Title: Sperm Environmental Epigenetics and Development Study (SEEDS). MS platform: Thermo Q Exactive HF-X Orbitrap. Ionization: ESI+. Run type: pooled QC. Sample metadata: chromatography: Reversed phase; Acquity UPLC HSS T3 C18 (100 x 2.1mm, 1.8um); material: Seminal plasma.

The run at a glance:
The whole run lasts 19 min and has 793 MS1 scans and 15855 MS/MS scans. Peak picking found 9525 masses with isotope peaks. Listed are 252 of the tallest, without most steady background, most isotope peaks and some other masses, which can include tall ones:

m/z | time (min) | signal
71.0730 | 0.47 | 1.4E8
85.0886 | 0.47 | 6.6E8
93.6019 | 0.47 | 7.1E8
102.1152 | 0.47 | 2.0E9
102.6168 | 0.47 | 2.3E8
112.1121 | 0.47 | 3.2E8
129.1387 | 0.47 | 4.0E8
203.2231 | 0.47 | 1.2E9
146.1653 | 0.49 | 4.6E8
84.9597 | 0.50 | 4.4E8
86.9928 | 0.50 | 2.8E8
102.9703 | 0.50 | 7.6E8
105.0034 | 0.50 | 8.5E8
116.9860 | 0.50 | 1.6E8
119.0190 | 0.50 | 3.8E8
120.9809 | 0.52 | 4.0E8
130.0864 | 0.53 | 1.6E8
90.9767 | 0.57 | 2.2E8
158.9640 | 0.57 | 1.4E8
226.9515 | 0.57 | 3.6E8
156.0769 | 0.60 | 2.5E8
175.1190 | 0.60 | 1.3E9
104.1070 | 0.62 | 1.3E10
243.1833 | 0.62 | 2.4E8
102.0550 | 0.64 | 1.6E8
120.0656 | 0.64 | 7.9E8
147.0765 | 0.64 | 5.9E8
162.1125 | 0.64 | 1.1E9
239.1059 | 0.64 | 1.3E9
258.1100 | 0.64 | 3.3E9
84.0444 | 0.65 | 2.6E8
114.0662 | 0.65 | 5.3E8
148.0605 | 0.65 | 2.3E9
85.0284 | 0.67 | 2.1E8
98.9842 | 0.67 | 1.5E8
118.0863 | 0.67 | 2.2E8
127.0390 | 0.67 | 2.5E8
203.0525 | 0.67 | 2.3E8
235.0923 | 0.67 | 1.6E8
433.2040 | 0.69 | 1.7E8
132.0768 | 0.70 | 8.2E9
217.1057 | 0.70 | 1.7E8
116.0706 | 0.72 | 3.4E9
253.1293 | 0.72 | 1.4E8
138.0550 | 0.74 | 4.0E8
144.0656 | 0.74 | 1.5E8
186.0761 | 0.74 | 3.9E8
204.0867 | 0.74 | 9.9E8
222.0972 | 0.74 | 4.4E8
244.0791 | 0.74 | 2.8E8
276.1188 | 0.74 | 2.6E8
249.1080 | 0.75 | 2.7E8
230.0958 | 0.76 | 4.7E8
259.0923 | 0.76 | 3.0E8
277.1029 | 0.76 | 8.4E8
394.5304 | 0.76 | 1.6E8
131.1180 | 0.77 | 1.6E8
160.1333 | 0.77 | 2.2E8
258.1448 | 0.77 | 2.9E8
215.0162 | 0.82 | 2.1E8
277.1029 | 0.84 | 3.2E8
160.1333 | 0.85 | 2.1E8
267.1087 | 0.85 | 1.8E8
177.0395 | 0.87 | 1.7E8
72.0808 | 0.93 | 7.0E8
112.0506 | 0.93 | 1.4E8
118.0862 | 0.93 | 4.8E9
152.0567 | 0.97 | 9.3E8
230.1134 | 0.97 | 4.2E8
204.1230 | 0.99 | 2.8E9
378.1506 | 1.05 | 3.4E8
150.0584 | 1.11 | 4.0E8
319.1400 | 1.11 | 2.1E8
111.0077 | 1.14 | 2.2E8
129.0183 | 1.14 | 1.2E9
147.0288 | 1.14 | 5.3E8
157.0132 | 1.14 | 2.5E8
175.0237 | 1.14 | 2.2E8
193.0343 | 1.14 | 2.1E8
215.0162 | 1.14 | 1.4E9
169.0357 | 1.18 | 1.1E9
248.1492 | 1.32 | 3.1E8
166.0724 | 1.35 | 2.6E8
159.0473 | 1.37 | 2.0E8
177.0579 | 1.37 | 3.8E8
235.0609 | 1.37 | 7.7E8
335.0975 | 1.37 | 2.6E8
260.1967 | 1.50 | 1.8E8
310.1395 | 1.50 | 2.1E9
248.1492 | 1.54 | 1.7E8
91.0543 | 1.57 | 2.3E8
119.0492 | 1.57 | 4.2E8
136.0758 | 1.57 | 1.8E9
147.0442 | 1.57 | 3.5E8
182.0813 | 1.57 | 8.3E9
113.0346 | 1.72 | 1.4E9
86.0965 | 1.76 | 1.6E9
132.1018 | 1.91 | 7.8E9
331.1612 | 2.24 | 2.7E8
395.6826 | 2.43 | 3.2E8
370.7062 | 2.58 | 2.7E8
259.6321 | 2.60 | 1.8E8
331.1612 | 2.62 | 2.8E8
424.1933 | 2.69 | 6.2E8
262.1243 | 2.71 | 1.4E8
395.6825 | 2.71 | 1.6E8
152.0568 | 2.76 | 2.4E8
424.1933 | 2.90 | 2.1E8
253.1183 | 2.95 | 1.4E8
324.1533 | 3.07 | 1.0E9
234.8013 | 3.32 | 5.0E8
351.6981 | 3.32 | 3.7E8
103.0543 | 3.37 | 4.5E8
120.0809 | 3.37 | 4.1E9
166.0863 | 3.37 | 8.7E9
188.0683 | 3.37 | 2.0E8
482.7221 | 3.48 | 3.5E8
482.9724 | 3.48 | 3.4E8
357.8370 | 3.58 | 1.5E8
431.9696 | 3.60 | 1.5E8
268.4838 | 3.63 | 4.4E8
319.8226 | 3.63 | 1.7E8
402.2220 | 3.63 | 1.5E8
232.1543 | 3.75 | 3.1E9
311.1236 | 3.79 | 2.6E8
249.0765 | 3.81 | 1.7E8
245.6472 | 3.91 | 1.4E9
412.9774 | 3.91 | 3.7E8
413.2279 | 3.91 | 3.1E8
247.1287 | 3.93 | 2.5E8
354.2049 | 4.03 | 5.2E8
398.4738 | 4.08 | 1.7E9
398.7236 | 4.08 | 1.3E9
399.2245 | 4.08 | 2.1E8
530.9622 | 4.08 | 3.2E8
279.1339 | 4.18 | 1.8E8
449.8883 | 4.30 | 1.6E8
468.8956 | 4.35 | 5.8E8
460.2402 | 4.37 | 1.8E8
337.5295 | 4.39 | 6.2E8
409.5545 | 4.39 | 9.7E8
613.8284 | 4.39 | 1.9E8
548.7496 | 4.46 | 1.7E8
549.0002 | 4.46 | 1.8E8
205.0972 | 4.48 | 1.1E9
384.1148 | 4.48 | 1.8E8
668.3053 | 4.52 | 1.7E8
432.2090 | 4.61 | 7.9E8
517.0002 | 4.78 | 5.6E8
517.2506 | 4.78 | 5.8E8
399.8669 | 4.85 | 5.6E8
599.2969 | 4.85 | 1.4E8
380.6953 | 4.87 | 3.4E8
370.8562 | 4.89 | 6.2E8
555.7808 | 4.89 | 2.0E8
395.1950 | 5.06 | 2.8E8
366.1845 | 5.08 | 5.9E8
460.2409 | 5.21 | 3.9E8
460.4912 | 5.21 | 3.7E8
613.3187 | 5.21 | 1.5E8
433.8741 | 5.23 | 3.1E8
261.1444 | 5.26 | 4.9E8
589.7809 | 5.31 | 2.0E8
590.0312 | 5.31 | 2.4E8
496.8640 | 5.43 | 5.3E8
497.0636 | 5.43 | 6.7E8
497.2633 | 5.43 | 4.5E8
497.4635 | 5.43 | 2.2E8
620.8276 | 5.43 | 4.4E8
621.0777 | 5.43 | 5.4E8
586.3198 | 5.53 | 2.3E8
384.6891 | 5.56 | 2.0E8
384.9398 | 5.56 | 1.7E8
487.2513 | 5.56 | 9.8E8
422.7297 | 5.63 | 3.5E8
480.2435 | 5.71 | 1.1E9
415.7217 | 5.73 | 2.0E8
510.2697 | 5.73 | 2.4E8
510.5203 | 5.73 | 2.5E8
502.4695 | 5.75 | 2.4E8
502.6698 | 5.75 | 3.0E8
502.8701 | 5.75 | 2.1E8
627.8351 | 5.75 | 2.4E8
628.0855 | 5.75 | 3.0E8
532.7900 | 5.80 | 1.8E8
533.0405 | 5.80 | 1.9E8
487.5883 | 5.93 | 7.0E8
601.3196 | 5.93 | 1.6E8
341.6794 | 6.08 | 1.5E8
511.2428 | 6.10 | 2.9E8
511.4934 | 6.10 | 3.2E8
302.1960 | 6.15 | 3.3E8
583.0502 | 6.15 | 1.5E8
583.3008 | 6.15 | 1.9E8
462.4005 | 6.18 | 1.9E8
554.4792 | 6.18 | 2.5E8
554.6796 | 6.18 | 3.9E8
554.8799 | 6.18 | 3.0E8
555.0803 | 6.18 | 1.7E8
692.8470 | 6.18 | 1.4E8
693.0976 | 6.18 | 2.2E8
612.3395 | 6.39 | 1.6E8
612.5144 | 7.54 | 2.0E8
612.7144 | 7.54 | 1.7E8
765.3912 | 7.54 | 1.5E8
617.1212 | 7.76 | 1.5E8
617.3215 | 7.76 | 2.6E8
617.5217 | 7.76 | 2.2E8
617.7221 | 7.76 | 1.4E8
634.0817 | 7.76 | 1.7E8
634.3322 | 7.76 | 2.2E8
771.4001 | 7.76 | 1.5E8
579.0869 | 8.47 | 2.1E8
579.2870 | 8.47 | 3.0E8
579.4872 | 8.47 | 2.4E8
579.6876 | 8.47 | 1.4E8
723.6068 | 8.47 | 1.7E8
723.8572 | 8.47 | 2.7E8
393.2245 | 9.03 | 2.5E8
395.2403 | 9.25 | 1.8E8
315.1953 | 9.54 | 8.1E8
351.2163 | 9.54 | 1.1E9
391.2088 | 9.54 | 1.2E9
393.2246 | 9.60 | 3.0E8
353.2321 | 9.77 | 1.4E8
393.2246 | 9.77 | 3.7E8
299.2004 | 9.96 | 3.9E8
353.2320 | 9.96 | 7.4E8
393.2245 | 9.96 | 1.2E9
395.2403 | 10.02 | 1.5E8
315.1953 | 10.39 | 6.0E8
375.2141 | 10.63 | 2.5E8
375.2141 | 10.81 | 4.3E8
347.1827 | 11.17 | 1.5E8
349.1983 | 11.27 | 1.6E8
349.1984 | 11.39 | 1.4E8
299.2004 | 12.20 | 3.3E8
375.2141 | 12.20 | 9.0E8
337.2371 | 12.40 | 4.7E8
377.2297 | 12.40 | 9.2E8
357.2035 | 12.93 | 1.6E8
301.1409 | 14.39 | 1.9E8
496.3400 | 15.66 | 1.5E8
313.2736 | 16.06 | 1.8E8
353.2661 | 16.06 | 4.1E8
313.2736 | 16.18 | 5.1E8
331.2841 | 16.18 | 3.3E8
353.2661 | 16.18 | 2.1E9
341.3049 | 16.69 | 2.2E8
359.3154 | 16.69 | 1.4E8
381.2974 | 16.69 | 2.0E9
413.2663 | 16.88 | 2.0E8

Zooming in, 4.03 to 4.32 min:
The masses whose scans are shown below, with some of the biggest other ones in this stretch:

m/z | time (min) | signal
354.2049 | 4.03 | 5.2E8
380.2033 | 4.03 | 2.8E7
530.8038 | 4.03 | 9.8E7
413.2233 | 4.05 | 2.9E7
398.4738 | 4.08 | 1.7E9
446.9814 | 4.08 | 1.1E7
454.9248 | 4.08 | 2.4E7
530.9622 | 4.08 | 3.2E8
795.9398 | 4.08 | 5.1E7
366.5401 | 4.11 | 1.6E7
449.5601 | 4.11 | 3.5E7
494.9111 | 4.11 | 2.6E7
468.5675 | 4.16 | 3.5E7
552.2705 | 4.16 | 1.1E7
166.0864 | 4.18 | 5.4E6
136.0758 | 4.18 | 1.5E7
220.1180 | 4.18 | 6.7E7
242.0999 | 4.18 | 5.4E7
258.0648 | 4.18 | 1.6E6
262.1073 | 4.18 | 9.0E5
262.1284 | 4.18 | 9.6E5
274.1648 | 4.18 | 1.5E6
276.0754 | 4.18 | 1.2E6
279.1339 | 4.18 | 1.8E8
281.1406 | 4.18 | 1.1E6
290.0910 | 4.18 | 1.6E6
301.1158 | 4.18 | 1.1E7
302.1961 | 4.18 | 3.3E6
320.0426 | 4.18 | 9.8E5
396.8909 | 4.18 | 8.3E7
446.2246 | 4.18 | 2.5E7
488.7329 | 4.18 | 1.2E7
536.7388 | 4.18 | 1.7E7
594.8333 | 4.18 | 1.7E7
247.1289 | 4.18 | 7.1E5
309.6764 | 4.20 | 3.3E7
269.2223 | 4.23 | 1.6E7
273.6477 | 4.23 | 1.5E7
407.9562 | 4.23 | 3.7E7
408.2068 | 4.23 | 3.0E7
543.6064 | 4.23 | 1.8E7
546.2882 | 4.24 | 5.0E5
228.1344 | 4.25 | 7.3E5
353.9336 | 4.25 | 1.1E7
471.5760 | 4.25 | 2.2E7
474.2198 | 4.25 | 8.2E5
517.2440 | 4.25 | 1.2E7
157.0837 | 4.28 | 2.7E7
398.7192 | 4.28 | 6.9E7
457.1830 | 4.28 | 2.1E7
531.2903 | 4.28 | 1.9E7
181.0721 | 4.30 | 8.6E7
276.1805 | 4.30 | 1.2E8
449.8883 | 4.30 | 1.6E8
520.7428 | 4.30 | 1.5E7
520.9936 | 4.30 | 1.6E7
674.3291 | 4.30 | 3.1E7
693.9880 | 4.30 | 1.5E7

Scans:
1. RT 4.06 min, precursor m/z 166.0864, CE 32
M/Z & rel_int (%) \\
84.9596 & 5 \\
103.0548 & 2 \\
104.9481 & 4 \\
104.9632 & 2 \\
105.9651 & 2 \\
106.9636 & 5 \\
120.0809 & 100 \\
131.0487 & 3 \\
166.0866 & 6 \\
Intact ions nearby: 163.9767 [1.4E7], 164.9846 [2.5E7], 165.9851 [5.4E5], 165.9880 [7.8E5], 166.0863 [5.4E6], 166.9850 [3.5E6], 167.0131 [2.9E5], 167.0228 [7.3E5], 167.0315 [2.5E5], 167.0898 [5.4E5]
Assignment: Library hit: Phenylalanine; C9H11NO2; [M+H]+; NC(Cc1ccccc1)C(=O)O.
Peak formulas, by exact mass: m/z 103.0548 C8H7+ loss of CH5NO2; m/z 120.0809 C8H10N+ loss of CH2O2; m/z 131.0487 C9H7O+ loss of H2O + NH3; m/z 166.0866 precursor

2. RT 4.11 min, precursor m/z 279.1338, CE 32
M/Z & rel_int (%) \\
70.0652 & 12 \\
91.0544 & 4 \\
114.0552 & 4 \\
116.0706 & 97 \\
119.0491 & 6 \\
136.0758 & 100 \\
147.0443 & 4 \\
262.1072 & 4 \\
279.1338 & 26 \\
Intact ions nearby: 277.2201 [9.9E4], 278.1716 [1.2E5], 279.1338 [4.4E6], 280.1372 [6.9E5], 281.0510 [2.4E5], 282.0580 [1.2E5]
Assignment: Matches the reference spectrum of tyrosyl-proline. Formula C14H18N2O4, ion [M+H]+, structure NC(Cc1ccc(O)cc1)C(=O)N1CCCC1C(=O)O.
Peak formulas, by exact mass: m/z 70.0652 C4H8N+ pyrrolinium (proline/pyrrolidine immonium); m/z 91.0544 C7H7+ benzyl/tropylium; m/z 114.0552 C5H8NO2+; m/z 116.0706 C5H10NO2+; m/z 119.0491 C8H7O+; m/z 136.0758 C8H10NO+ tyrosine immonium; m/z 147.0443 C9H7O2+; m/z 262.1072 C14H16NO4+ loss of NH3; m/z 279.1338 precursor

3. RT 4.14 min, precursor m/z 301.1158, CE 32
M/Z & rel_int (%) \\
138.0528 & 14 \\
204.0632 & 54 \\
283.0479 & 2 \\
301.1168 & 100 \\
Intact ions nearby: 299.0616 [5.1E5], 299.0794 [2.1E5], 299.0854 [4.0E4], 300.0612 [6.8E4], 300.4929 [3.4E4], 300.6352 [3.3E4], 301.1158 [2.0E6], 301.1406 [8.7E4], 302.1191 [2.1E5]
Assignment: Elutes with scan 2, and the two masses fit one molecule, C14H18N2O4, as [M+H]+ there and [M+Na]+ here. The ion is then C14H18N2NaO4+.
Structure candidates for C14H18N2O4 [M+Na]+, most likely first: tyrosyl-proline, NC(Cc1ccc(O)cc1)C(=O)N1CCCC1C(=O)O: 0.11; prolyltyrosine, O=C(O)C(Cc1ccc(O)cc1)NC(=O)C1CCCN1: 0.08; other: 0.81
Peak formulas, by exact mass: m/z 138.0528 C5H9NNaO2+; m/z 204.0632 C9H11NNaO3+ loss of C5H7NO; m/z 301.1168 precursor

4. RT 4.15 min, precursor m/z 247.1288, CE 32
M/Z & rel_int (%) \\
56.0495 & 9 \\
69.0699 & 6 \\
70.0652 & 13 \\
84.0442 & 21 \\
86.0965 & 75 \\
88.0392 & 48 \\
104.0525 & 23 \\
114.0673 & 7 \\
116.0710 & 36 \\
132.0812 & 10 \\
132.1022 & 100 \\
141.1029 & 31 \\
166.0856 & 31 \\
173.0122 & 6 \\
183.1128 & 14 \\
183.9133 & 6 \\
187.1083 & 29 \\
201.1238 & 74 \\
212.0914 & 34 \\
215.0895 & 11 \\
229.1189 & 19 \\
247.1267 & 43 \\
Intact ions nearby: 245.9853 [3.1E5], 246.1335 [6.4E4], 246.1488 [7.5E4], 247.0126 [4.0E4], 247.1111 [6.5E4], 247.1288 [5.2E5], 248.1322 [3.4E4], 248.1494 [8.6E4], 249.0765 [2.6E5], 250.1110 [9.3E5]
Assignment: Likely formula C10H18N2O5 ([M+H]+, ion C10H19N2O5+). (p = 0.97). Likely class: Carboxylic acids and derivatives.
Structure candidates for C10H18N2O5 [M+H]+, most likely first: Asp-Ile, CCC(C)C(NC(=O)C(N)CC(=O)O)C(=O)O: 0.16; aspartylleucine, CC(C)CC(NC(=O)C(N)CC(=O)O)C(=O)O: 0.10; other: 0.74
Peak formulas, by exact mass: m/z 56.0495 C3H6N+; m/z 69.0699 C5H9+; m/z 70.0652 C4H8N+; m/z 84.0442 C4H6NO+; m/z 86.0965 C5H12N+; m/z 88.0392 C3H6NO2+; m/z 116.0710 C5H10NO2+; m/z 132.0812 C9H10N+; m/z 132.1022 C6H14NO2+; m/z 141.1029 C7H13N2O+; m/z 166.0856 C9H12NO2+; m/z 183.1128 C9H15N2O2+ loss of CH2O2 + H2O; m/z 187.1083 C8H15N2O3+ loss of C2H4O2; m/z 201.1238 C9H17N2O3+ loss of CH2O2; m/z 212.0914 C10H14NO4+ loss of H2O + NH3; m/z 229.1189 C10H17N2O4+ loss of H2O; m/z 247.1267 precursor

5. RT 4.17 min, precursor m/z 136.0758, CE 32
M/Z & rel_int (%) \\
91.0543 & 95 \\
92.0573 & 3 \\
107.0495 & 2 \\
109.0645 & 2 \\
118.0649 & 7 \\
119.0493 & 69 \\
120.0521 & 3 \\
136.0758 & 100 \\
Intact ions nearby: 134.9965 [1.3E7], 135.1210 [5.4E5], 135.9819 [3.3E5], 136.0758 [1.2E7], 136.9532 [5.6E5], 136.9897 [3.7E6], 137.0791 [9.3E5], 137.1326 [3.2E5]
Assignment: Ion formula C8H10NO+; adduct and structure open. (p = 1.00).
Peak formulas, by exact mass: m/z 91.0543 C7H7+ loss of CH3NO; m/z 118.0649 C8H8N+ loss of H2O; m/z 119.0493 C8H7O+ loss of NH3; m/z 136.0758 precursor

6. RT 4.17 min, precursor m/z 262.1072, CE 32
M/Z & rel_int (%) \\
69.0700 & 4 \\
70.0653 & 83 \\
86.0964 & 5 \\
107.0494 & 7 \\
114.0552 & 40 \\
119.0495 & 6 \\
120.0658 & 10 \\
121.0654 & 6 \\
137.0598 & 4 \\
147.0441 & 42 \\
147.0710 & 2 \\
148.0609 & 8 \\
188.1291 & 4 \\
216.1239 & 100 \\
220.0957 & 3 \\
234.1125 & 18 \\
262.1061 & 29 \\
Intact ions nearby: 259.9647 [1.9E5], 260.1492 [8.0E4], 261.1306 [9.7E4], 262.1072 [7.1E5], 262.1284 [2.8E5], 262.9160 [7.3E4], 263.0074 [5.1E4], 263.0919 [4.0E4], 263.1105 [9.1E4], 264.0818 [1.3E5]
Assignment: Appears at about the same time as scan 2, and together they fit one molecule, C14H18N2O4, as [M+H]+ there and [M+H-NH3]+ here. So this ion is probably C14H16NO4+.
Peak formulas, by exact mass: m/z 70.0653 C4H8N+; m/z 107.0494 C7H7O+; m/z 114.0552 C5H8NO2+; m/z 119.0495 C8H7O+; m/z 120.0658 C4H10NO3+; m/z 121.0654 C8H9O+; m/z 137.0598 C8H9O2+; m/z 147.0441 C9H7O2+; m/z 148.0609 C5H10NO4+; m/z 234.1125 C13H16NO3+ loss of CO; m/z 262.1061 precursor

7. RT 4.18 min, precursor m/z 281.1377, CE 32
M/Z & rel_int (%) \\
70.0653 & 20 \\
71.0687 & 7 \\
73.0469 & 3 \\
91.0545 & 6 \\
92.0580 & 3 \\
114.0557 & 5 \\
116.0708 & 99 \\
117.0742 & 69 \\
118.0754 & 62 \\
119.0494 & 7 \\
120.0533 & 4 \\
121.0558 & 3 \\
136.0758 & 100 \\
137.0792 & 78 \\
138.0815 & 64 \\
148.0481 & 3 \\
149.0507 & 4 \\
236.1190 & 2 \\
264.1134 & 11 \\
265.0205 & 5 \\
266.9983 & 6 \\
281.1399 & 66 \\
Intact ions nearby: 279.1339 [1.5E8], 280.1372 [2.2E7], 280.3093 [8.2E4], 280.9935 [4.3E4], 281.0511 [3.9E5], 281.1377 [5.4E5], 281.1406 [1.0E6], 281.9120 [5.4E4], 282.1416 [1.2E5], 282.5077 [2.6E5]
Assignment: Fragments with one fitting formula: 136.0758 C8H10NO+, 116.0708 C5H10NO2+, 91.0545 C7H7+, 70.0653 C4H8N+. Possible markers: 136.0758 (tyrosine immonium), 70.0653 (proline immonium). No confident formula. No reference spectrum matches. The spectrum may be mixed.

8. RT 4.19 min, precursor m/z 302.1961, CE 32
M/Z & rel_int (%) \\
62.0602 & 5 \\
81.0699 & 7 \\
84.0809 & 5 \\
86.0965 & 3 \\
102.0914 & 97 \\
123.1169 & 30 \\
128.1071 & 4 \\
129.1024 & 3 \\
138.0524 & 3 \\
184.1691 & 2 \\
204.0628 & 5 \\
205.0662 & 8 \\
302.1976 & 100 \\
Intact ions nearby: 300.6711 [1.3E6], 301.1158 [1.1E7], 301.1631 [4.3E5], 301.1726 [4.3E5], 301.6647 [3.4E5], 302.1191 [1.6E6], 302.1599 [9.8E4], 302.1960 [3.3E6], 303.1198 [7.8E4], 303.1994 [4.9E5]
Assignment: Tentatively CC1(C)CC(OC(=O)CCC(=O)O)CC(C)(C)N1CCO (C15H27NO5, [M+H]+). (p = 0.53).
Structure candidates for C15H27NO5 [M+H]+, most likely first: CC1(C)CC(OC(=O)CCC(=O)O)CC(C)(C)N1CCO: 0.53; CC1(C)CC(O)CC(C)(C)N1CCOC(=O)CCC(=O)O: 0.07; CCON1C(C)(C)CC(OC(=O)CCC(=O)O)CC1(C)C: 0.03; other: 0.37
Peak formulas, by exact mass: m/z 62.0602 C2H8NO+; m/z 81.0699 C6H9+; m/z 84.0809 C5H10N+; m/z 102.0914 C5H12NO+; m/z 123.1169 C9H15+; m/z 128.1071 C7H14NO+; m/z 302.1976 precursor

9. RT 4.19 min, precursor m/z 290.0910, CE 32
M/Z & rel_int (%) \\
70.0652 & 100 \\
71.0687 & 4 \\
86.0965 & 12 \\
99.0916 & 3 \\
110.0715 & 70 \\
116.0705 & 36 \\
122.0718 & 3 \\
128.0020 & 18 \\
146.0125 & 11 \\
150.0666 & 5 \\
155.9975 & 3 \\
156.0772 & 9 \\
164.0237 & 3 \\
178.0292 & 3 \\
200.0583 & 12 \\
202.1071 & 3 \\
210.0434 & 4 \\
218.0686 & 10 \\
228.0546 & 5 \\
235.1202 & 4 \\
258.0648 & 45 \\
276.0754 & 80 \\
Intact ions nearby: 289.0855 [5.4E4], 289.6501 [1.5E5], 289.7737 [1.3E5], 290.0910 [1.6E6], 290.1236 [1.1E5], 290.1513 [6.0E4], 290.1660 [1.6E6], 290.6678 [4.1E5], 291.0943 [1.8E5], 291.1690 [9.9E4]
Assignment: Precursor loses CH4O to 258.0648. Fragments with one fitting formula: 156.0772 C6H10N3O2+, 116.0705 C5H10NO2+, 110.0715 C5H8N3+, 86.0965 C5H12N+, 70.0652 C4H8N+. Possible markers: 110.0715 (histidine immonium), 70.0652 (proline immonium). No confident formula. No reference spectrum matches. The spectrum may be mixed.

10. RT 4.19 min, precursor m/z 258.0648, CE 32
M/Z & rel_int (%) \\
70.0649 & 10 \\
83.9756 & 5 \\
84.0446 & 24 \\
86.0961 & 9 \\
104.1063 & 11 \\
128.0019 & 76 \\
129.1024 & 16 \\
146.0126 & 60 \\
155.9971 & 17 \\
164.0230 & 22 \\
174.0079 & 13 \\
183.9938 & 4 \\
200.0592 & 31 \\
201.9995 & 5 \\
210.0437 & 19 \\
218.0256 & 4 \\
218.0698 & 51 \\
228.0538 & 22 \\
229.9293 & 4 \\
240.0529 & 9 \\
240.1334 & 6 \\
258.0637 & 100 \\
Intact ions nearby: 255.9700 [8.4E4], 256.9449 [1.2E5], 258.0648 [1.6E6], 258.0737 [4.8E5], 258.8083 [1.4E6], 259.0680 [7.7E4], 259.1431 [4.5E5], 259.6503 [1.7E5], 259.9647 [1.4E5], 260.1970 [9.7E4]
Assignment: Probably not a sample metabolite as such: calcium adduct ion, CaC9H16NO5+. (p = 0.63) The spectrum may be mixed.

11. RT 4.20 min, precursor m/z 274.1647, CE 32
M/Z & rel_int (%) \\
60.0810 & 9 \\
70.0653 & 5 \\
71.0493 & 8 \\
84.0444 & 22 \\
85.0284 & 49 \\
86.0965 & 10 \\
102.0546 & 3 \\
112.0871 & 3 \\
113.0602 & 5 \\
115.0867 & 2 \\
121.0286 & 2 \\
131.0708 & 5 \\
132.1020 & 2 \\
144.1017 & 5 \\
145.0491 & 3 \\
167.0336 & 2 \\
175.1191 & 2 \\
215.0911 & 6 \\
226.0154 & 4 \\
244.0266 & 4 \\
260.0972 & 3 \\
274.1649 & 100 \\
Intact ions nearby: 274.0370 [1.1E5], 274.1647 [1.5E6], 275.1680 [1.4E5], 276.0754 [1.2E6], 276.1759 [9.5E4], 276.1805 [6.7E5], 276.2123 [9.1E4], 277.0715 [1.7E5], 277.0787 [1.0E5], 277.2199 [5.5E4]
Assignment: Fragments are those of a acylcarnitine. Mass fits CAR 6:1;O, C13H23NO5, as [M+H]+. Only the carbons, unsaturation and extra oxygens of the chain are known.
Peak formulas, by exact mass: m/z 60.0810 C3H10N+; m/z 70.0653 C4H8N+; m/z 71.0493 C4H7O+; m/z 84.0444 C4H6NO+; m/z 85.0284 C4H5O2+; m/z 86.0965 C5H12N+; m/z 102.0546 C4H8NO2+; m/z 113.0602 C6H9O2+; m/z 131.0708 C6H11O3+; m/z 132.1020 C6H14NO2+; m/z 144.1017 C7H14NO2+; m/z 145.0491 C6H9O4+; m/z 215.0911 C10H15O5+ loss of C3H9N; m/z 274.1649 precursor

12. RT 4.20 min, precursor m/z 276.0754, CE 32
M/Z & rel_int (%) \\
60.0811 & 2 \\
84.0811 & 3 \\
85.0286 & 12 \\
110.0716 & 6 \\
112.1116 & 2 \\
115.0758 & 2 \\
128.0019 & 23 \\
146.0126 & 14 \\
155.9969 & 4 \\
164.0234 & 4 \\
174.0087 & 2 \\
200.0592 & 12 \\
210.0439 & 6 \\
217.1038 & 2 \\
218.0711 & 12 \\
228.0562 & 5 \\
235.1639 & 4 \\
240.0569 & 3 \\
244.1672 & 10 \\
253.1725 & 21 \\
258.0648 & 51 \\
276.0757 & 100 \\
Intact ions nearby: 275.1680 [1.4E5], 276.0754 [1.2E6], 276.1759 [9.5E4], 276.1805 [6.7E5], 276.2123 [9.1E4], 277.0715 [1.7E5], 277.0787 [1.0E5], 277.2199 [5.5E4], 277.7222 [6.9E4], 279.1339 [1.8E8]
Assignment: Likely metal adduct ion. A better scan would help confirm this. (p = 0.72)

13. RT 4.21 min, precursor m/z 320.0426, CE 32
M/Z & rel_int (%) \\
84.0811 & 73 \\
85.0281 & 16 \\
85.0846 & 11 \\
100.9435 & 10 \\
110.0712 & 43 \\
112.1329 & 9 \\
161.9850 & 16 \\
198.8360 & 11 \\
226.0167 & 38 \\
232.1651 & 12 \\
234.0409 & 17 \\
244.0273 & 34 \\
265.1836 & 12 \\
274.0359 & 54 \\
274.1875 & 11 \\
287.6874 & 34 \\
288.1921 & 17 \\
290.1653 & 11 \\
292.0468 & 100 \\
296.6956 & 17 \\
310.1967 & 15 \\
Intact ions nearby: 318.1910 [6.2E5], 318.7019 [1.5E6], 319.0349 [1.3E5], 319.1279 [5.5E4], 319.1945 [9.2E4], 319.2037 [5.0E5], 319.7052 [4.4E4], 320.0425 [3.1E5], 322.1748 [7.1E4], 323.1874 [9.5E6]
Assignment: Probably not a sample metabolite as such: iron adduct ion, FeC11H17N2O4Na+. A better scan would help confirm this. (p = 0.75)

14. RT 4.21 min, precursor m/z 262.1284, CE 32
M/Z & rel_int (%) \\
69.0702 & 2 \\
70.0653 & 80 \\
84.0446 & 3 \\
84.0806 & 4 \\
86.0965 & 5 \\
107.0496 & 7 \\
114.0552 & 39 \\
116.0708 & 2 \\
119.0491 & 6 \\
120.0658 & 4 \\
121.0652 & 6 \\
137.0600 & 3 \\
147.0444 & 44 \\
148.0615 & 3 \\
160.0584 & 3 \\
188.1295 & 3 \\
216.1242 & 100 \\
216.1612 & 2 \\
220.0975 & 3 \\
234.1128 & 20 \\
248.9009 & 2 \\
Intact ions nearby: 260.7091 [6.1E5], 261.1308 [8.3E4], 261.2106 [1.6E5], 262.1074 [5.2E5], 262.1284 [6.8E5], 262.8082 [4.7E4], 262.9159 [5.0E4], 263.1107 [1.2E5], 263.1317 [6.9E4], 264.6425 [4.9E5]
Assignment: Likely formula C11H19NO6 ([M+H]+, ion C11H20NO6+). (p = 0.96).
Peak formulas, by exact mass: m/z 70.0653 C4H8N+; m/z 86.0965 C5H12N+; m/z 107.0496 C7H7O+; m/z 114.0552 C5H8NO2+; m/z 119.0491 C8H7O+; m/z 121.0652 C8H9O+; m/z 147.0444 C9H7O2+; m/z 216.1242 C10H18NO4+ loss of CH2O2

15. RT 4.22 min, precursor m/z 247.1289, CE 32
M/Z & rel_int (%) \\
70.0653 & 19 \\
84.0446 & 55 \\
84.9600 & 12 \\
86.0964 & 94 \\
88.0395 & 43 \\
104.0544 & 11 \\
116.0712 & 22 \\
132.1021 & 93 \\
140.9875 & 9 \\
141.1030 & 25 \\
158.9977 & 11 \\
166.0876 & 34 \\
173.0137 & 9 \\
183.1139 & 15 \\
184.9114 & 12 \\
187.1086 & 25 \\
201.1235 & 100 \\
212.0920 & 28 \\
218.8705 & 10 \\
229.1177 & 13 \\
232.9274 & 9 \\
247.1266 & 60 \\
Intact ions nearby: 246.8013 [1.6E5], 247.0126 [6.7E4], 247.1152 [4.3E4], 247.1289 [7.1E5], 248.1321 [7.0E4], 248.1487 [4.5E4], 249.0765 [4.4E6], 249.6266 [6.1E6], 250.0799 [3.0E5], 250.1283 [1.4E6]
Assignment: C10H18N2O5, [M+H]+: aspartylleucine or an isomer (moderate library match). O=C(NC(CC(C)C)C(=O)O)C(N)CC(=O)O.
Peak formulas, by exact mass: m/z 70.0653 C4H8N+; m/z 84.0446 C4H6NO+; m/z 86.0964 C5H12N+; m/z 88.0395 C3H6NO2+; m/z 116.0712 C5H10NO2+; m/z 132.1021 C6H14NO2+; m/z 141.1030 C7H13N2O+; m/z 183.1139 C9H15N2O2+ loss of CH2O2 + H2O; m/z 187.1086 C8H15N2O3+ loss of C2H4O2; m/z 201.1235 C9H17N2O3+ loss of CH2O2; m/z 212.0920 C10H14NO4+ loss of H2O + NH3; m/z 229.1177 C10H17N2O4+ loss of H2O; m/z 247.1266 precursor

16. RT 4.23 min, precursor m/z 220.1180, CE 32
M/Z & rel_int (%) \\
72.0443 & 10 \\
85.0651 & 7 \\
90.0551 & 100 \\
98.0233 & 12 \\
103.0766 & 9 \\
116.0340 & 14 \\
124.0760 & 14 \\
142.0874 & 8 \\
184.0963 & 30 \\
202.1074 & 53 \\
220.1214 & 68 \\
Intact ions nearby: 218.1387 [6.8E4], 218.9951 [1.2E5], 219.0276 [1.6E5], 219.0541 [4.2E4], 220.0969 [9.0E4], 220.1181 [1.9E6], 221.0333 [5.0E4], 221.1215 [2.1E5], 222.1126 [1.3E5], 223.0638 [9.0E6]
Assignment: [M+H]+ of pantothenic acid (C9H17NO5); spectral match. C(C)(C)(CO)C(O)C(=O)NCCC(=O)O.
Peak formulas, by exact mass: m/z 72.0443 C3H6NO+; m/z 85.0651 C5H9O+; m/z 90.0551 C3H8NO2+; m/z 98.0233 C4H4NO2+; m/z 116.0340 C4H6NO3+; m/z 124.0760 C7H10NO+; m/z 184.0963 C9H14NO3+ loss of 2 H2O; m/z 202.1074 C9H16NO4+ loss of H2O

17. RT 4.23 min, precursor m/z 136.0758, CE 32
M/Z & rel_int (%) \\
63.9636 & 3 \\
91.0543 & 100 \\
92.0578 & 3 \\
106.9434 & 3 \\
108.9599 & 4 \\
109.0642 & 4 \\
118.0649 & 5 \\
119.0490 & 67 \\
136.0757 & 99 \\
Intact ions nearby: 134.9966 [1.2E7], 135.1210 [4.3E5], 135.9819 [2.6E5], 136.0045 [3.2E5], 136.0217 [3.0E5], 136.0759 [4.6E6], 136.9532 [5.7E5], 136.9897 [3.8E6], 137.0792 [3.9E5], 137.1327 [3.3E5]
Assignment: Ion formula C8H10NO+; adduct and structure open. (p = 1.00).
Peak formulas, by exact mass: m/z 91.0543 C7H7+ loss of CH3NO; m/z 118.0649 C8H8N+ loss of H2O; m/z 119.0490 C8H7O+ loss of NH3; m/z 136.0757 precursor

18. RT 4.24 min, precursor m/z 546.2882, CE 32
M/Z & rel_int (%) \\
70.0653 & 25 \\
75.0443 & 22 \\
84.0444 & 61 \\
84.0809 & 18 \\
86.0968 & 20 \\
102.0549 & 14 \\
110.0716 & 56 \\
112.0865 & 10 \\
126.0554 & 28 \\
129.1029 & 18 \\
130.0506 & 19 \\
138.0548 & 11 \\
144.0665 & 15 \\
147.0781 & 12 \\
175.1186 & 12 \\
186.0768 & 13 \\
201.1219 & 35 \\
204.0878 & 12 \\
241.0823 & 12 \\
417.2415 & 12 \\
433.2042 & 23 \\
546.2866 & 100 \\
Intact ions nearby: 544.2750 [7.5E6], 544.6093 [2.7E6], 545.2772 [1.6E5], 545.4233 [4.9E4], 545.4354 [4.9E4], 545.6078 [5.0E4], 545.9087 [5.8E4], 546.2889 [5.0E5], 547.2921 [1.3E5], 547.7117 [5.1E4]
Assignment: Likely formula C22H39N7O9 ([M+H]+, ion C22H40N7O9+). A better scan would help confirm this. (p = 0.92).
Peak formulas, by exact mass: m/z 70.0653 C4H8N+; m/z 75.0443 C3H7O2+; m/z 84.0444 C4H6NO+; m/z 84.0809 C5H10N+; m/z 86.0968 C5H12N+; m/z 102.0549 C4H8NO2+; m/z 110.0716 C5H8N3+; m/z 112.0865 C5H10N3+; m/z 126.0554 C6H8NO2+; m/z 129.1029 C6H13N2O+; m/z 130.0506 C5H8NO3+; m/z 138.0548 C7H8NO2+; m/z 144.0665 C6H10NO3+; m/z 175.1186 C6H15N4O2+; m/z 241.0823 C10H13N2O5+; m/z 433.2042 C16H29N6O8+; m/z 546.2866 precursor

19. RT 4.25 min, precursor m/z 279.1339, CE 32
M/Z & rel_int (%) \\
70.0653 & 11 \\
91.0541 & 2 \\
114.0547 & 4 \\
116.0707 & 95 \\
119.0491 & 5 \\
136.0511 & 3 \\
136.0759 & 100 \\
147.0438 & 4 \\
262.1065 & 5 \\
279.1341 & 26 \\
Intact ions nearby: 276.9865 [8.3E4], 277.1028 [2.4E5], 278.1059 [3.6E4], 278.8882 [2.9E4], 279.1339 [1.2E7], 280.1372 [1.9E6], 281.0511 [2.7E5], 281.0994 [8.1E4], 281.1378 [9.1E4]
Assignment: [M+H]+ of tyrosyl-proline (C14H18N2O4); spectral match. NC(Cc1ccc(O)cc1)C(=O)N1CCCC1C(=O)O.
Peak formulas, by exact mass: m/z 70.0653 C4H8N+ pyrrolinium (proline/pyrrolidine immonium); m/z 91.0541 C7H7+ benzyl/tropylium; m/z 114.0547 C5H8NO2+; m/z 116.0707 C5H10NO2+; m/z 119.0491 C8H7O+; m/z 136.0759 C8H10NO+ tyrosine immonium; m/z 147.0438 C9H7O2+; m/z 279.1341 precursor

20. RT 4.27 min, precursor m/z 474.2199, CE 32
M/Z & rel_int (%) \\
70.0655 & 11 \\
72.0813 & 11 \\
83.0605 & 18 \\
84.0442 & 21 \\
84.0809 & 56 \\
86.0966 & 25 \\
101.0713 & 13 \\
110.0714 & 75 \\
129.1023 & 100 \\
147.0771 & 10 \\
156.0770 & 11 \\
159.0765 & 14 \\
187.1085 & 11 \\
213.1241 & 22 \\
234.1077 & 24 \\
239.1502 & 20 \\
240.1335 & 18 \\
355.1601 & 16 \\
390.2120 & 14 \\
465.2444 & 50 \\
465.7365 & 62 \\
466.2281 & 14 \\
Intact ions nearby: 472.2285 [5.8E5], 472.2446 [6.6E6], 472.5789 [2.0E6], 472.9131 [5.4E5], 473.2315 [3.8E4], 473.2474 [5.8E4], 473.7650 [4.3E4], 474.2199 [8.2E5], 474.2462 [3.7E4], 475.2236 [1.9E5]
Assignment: Best ion formula, uncertain: C19H32N5O9+. This ion alone may not settle the call. (p = 0.80).
Peak formulas, by exact mass: m/z 70.0655 C4H8N+; m/z 72.0813 C4H10N+; m/z 83.0605 C4H7N2+; m/z 84.0442 C4H6NO+; m/z 84.0809 C5H10N+; m/z 86.0966 C5H12N+; m/z 101.0713 C4H9N2O+; m/z 110.0714 C5H8N3+; m/z 129.1023 C6H13N2O+; m/z 147.0771 C5H11N2O3+; m/z 156.0770 C6H10N3O2+; m/z 159.0765 C6H11N2O3+; m/z 187.1085 C8H15N2O3+; m/z 213.1241 C10H17N2O3+; m/z 234.1077 C8H16N3O5+; m/z 239.1502 C11H19N4O2+; m/z 240.1335 C11H18N3O3+

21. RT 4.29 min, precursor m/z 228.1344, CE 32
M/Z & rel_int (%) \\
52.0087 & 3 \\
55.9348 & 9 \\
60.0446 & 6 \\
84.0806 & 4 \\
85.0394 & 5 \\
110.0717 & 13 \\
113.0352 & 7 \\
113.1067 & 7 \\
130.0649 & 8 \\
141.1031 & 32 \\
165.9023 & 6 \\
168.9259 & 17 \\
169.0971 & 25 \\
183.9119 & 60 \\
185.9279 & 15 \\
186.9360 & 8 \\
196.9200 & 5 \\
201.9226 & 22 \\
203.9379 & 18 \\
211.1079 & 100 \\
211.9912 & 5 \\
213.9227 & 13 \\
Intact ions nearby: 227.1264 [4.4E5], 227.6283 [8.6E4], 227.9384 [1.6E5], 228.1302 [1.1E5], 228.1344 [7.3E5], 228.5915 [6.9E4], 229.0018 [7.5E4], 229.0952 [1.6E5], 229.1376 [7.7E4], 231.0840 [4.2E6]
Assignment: Best ion formula, uncertain: C10H18N3O3+. The call may need more than this one scan. (p = 0.84).
Structure candidates for C10H17N3O3 [M+H]+, most likely first: CC(C)CC1NC(=O)C(CC(N)=O)NC1=O: 0.08; Cordycedipeptide A, CCC(C)C1NC(=O)C(CC(N)=O)NC1=O: 0.06; other: 0.86
Peak formulas, by exact mass: m/z 60.0446 C2H6NO+; m/z 84.0806 C5H10N+; m/z 85.0394 C3H5N2O+; m/z 110.0717 C5H8N3+; m/z 113.0352 C4H5N2O2+; m/z 113.1067 C6H13N2+; m/z 130.0649 C9H8N+; m/z 141.1031 C7H13N2O+ loss of C3H5NO2; m/z 169.0971 C8H13N2O2+ loss of C2H5NO; m/z 211.1079 C10H15N2O3+ loss of NH3

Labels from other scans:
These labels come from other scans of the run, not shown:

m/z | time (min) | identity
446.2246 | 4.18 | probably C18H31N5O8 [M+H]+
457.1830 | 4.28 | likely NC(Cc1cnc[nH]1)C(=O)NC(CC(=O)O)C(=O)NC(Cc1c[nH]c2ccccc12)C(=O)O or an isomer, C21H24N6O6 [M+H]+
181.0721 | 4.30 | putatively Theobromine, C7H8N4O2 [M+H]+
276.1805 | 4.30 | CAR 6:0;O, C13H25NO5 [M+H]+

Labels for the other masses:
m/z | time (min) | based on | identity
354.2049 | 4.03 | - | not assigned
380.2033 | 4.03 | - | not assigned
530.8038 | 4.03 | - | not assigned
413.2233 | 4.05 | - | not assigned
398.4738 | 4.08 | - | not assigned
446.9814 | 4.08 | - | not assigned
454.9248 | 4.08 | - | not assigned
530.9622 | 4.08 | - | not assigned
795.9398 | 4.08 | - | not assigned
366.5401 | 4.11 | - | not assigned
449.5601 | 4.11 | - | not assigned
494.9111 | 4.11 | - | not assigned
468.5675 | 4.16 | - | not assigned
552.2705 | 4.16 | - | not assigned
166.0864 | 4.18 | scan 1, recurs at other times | putatively Phenylalanine, C9H11NO2 [M+H]+ (perhaps background, or a peak's tail)
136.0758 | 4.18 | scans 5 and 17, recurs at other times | C8H10NO+ (perhaps background, or a peak's tail)
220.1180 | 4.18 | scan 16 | putatively pantothenic acid, C9H17NO5 [M+H]+
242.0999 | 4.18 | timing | probably [M+Na]+ of the molecule that gives 220.1180 (putatively pantothenic acid)
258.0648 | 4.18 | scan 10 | probably a calcium adduct ion
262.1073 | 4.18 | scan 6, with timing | probably [M+H-NH3]+ of the molecule that gives 279.1339 (putatively tyrosyl-proline)
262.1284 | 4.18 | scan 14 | probably C11H19NO6 [M+H]+
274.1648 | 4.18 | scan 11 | CAR 6:1;O, C13H23NO5 [M+H]+
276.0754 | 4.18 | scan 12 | probably a metal adduct ion
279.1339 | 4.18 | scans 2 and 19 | putatively tyrosyl-proline, C14H18N2O4 [M+H]+
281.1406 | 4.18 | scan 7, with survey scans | probably an isotope peak of 279.1339
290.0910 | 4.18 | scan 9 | not assigned
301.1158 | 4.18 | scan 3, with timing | probably [M+Na]+ of the molecule that gives 279.1339 (putatively tyrosyl-proline)
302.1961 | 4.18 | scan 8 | tentatively CC1(C)CC(OC(=O)CCC(=O)O)CC(C)(C)N1CCO, C15H27NO5 [M+H]+, usually a lab contaminant
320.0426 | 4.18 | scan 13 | probably an iron adduct ion
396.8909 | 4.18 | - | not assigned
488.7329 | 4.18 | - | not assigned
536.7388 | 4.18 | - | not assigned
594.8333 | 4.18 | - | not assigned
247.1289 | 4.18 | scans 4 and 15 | tentatively aspartylleucine or an isomer, C10H18N2O5 [M+H]+
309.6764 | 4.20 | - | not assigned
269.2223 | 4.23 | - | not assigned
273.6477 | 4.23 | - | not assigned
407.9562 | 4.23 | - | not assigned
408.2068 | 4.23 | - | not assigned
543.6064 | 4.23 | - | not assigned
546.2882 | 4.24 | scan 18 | probably C22H39N7O9 [M+H]+
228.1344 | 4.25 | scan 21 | tentatively C10H18N3O3+
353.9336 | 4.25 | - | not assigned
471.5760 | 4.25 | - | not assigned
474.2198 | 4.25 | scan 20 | tentatively C19H32N5O9+
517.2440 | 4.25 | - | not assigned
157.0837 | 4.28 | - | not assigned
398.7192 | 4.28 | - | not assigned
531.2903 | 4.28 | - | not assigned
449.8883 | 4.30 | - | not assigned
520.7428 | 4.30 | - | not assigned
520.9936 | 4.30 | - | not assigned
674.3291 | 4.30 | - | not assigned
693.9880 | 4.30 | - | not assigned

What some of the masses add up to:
- At 4.18 min, 3 masses probably come from one molecule, putatively tyrosyl-proline (C14H18N2O4): 279.1339 [M+H]+, 301.1158 [M+Na]+ and 262.1073 [M+H-NH3]+.
- At 4.18 min, 2 masses probably come from one molecule, putatively pantothenic acid (C9H17NO5): 220.1180 [M+H]+ and 242.0999 [M+Na]+.